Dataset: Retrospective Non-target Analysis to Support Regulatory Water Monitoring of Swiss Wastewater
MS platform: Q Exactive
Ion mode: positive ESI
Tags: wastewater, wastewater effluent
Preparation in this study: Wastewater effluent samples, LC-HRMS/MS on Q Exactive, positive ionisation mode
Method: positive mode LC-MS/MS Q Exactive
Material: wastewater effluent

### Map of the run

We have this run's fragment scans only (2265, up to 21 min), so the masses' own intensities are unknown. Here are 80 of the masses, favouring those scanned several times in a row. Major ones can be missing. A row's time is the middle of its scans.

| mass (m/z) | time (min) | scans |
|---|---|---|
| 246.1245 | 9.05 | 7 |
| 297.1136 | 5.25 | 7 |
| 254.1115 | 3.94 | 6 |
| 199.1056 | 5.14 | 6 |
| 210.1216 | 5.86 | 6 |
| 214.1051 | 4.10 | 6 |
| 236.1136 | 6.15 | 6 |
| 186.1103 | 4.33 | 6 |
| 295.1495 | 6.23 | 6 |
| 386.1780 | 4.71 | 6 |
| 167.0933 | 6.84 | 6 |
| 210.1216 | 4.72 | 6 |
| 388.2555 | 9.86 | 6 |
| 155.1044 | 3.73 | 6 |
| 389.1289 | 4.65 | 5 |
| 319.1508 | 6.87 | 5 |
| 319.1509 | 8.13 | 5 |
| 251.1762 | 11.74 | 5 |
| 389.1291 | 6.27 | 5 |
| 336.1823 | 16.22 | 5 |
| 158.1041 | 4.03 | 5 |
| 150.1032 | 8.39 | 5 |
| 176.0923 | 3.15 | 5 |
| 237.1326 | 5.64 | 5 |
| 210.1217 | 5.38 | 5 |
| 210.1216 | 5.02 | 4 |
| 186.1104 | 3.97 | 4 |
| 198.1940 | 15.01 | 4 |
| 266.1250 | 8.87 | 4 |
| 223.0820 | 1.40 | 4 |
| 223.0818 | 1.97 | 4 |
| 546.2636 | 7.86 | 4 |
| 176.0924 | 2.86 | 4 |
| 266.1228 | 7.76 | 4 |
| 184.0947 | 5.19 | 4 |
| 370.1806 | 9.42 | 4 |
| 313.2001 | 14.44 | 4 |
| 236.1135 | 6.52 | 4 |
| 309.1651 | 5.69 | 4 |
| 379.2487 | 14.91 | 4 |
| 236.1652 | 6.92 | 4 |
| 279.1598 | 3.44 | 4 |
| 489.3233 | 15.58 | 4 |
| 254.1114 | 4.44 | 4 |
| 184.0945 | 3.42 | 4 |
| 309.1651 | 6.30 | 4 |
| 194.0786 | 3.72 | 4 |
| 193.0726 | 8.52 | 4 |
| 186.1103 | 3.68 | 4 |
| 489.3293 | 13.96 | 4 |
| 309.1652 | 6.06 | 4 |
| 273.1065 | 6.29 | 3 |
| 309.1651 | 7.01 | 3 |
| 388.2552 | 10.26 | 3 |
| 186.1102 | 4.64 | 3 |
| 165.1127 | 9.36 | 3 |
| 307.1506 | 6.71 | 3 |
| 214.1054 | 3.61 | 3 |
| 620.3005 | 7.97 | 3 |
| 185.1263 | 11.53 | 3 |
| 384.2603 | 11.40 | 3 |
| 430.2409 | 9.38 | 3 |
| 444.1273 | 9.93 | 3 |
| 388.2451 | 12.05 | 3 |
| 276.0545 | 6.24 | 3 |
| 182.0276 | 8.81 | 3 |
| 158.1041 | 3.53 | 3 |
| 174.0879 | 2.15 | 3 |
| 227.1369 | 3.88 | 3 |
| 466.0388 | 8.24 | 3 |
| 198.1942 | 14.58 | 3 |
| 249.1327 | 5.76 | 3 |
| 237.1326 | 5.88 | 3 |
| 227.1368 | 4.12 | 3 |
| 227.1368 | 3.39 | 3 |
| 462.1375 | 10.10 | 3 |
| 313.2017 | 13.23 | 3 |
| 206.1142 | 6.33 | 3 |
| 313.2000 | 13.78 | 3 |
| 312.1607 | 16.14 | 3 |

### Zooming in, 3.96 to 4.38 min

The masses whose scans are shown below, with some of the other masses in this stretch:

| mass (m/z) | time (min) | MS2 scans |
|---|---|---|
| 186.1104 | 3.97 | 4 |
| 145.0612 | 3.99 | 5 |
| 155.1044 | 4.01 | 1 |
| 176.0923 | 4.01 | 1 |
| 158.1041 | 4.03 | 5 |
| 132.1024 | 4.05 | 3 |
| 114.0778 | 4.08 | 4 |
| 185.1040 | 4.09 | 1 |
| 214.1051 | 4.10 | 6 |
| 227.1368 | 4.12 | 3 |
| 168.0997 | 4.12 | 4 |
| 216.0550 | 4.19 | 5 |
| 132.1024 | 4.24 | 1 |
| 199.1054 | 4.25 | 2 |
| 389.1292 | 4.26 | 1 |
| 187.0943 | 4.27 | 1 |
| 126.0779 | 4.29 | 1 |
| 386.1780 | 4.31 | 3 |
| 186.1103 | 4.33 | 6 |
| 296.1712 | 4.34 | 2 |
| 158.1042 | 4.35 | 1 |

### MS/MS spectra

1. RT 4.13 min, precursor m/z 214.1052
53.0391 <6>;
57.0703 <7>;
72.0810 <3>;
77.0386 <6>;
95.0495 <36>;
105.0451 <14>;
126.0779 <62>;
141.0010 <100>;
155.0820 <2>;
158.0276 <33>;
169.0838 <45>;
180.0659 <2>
Mass differences fit CH3NO to 169.0838. By mass alone: 105.0451 C6H5N2+, 57.0703 C4H9+. No formula scored well. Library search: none.

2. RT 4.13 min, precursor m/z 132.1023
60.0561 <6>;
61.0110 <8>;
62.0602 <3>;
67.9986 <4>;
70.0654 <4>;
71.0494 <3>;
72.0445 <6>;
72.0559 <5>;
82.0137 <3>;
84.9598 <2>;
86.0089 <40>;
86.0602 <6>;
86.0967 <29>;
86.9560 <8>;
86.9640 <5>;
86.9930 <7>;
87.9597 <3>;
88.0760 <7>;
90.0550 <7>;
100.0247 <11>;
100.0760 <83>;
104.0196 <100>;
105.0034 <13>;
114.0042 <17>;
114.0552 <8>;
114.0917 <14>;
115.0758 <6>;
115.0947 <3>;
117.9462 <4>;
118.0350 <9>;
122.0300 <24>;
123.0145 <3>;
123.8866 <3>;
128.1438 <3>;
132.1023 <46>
C6H14NO2+; most likely C6H13NO2 as [M+H]+. No structure assigned.

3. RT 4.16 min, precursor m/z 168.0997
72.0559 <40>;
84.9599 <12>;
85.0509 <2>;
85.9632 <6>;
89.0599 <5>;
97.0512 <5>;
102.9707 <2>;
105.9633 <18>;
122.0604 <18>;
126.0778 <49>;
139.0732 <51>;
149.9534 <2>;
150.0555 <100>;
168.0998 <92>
Best ion formula, uncertain: C5H10N7+. This spectrum alone may not be enough to confirm it.

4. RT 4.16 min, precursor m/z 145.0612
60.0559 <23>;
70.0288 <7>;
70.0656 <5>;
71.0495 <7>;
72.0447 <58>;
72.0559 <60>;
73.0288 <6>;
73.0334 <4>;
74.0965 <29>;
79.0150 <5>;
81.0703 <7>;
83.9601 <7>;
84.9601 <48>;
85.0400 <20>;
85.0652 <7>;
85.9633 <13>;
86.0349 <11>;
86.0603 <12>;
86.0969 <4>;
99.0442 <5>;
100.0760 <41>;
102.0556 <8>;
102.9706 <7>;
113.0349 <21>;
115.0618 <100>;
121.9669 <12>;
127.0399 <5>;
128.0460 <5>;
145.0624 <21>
Best ion formula, uncertain: C5H9N2O3+.

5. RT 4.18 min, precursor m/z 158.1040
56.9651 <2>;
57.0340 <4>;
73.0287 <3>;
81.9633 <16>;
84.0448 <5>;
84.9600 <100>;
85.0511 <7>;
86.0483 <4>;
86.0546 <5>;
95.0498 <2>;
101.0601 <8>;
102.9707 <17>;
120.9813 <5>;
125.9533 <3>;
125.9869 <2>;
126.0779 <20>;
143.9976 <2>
Best ion formula, uncertain: C5H12N5O+. This scan alone may not settle the call. Some main peaks are unassigned, so the spectrum may be mixed.

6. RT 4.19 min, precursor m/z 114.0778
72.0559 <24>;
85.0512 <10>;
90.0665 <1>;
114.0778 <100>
C3H8N5+; most likely C3H7N5 as [M+H]+. No structure assigned. Estimated probability 0.80.

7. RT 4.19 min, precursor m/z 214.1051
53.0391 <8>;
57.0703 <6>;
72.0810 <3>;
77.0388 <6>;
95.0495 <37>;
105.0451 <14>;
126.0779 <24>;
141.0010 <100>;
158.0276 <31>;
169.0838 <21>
Mass differences fit CH3NO to 169.0838. By mass alone: 105.0451 C6H5N2+, 57.0703 C4H9+. No formula scored well. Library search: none.

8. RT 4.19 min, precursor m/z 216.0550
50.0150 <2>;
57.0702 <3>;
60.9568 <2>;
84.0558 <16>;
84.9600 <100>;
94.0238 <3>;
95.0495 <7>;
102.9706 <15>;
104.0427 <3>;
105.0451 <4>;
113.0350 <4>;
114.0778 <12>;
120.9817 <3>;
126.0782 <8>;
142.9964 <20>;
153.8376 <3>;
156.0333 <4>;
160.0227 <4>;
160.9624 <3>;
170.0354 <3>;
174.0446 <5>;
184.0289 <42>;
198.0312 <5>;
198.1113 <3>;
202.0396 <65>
Mass differences fit CH4O to 184.0289. By mass alone: 95.0495 C6H7O+, 84.0558 C3H6N3+. No formula scored well. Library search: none.

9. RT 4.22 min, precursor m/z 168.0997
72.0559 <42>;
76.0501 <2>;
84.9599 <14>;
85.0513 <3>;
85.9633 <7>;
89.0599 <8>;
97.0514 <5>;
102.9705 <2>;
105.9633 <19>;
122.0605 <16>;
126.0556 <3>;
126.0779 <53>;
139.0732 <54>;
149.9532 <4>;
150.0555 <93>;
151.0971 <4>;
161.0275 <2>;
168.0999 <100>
Best ion formula, uncertain: C5H10N7+. This spectrum alone may not be enough to confirm it. Estimated probability 0.82.

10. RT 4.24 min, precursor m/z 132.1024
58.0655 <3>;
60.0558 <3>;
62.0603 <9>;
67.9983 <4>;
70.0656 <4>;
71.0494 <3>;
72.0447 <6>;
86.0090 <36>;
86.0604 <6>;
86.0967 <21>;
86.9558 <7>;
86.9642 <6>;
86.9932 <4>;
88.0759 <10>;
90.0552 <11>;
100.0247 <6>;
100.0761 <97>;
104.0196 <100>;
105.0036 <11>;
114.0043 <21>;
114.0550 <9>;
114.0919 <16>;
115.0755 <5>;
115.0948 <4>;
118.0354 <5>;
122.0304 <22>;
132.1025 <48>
C6H14NO2+; most likely C6H13NO2 as [M+H]+. No structure assigned.

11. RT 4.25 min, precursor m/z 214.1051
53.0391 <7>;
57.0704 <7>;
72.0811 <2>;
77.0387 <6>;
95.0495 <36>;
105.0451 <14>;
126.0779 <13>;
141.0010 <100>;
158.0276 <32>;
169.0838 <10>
By mass alone: 105.0451 C6H5N2+, 57.0704 C4H9+. No formula scored well. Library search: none.

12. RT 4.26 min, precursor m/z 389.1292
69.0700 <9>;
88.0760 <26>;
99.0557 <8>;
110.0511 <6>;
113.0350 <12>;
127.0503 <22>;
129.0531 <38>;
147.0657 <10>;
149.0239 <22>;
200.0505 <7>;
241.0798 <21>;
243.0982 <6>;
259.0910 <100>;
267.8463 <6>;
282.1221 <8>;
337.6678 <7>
By mass alone: 147.0657 C6H11O4+, 127.0503 C5H7N2O2+, 113.0350 C4H5N2O2+, 99.0557 C4H7N2O+, 88.0760 C4H10NO+, 69.0700 C5H9+. No formula scored well. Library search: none.

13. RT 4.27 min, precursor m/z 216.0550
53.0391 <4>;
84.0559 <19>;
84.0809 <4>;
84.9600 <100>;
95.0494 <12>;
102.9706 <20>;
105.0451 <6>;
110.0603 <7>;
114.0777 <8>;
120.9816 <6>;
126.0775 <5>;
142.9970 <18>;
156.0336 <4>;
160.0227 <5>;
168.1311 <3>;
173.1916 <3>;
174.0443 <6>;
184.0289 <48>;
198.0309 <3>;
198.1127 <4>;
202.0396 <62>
Reads as calcium adduct ion (CaC7H14NO4+). Estimated probability 0.68.

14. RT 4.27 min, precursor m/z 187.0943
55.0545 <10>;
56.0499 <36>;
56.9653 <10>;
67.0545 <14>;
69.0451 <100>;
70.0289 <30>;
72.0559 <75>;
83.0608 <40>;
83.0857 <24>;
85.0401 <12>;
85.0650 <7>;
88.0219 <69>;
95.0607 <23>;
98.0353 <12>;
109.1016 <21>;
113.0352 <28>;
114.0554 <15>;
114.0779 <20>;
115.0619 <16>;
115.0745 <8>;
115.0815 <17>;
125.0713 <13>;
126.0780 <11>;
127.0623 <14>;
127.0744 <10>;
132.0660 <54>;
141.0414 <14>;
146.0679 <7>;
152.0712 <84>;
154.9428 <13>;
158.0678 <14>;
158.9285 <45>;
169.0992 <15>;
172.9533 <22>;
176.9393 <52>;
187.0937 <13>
By mass alone: 132.0660 C5H10NO3+, 125.0713 C6H9N2O+, 114.0554 C5H8NO2+, 113.0352 C4H5N2O2+, 98.0353 C3H4N3O+, 95.0607 C5H7N2+, 83.0608 C4H7N2+, 72.0559 C2H6N3+, 69.0451 C3H5N2+, 56.0499 C3H6N+. No formula scored well. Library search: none.

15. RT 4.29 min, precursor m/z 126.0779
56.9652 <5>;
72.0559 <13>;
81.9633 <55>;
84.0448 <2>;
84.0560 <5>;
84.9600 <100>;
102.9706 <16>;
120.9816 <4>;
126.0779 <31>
C4H8N5+; most likely C4H7N5 as [M+H]+. No structure assigned. Some main peaks are unassigned, so the spectrum may be mixed.

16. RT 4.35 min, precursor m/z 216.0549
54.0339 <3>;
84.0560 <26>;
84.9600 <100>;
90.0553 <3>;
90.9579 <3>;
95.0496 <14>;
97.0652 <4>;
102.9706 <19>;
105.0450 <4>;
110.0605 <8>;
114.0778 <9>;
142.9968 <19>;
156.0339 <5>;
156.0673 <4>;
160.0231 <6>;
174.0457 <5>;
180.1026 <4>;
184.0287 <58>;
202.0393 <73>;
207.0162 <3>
Reads as calcium adduct ion (CaC7H14NO4+). Estimated probability 0.68.

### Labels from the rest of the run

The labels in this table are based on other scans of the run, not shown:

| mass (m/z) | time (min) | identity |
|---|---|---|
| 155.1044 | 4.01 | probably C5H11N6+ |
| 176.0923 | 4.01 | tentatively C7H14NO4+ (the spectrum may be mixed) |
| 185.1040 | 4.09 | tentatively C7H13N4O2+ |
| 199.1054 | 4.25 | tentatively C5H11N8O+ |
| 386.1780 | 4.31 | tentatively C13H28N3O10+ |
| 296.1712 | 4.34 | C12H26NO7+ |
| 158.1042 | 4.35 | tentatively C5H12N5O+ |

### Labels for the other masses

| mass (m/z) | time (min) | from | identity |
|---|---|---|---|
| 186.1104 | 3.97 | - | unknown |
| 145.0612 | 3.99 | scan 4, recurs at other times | tentatively C5H9N2O3+ (perhaps background, or a peak's tail) |
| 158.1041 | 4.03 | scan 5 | tentatively C5H12N5O+ (the spectrum may be mixed) |
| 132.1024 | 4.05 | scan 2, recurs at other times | probably C6H13NO2 [M+H]+ (perhaps background, or a peak's tail) |
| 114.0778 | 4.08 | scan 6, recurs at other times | probably C3H7N5 [M+H]+ (perhaps background, or a peak's tail) |
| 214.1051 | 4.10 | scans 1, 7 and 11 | unknown |
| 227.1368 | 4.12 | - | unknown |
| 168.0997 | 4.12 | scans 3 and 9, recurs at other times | tentatively C5H10N7+ (perhaps background, or a peak's tail) |
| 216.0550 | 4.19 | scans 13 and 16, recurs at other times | probably a calcium adduct ion (perhaps background, or a peak's tail) |
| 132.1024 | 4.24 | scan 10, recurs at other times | probably C6H13NO2 [M+H]+ (perhaps background, or a peak's tail) |
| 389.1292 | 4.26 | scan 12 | unknown |
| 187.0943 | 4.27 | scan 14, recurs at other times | unknown (perhaps background, or a peak's tail) |
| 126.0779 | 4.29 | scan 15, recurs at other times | probably C4H7N5 [M+H]+ (the spectrum may be mixed) (perhaps background, or a peak's tail) |
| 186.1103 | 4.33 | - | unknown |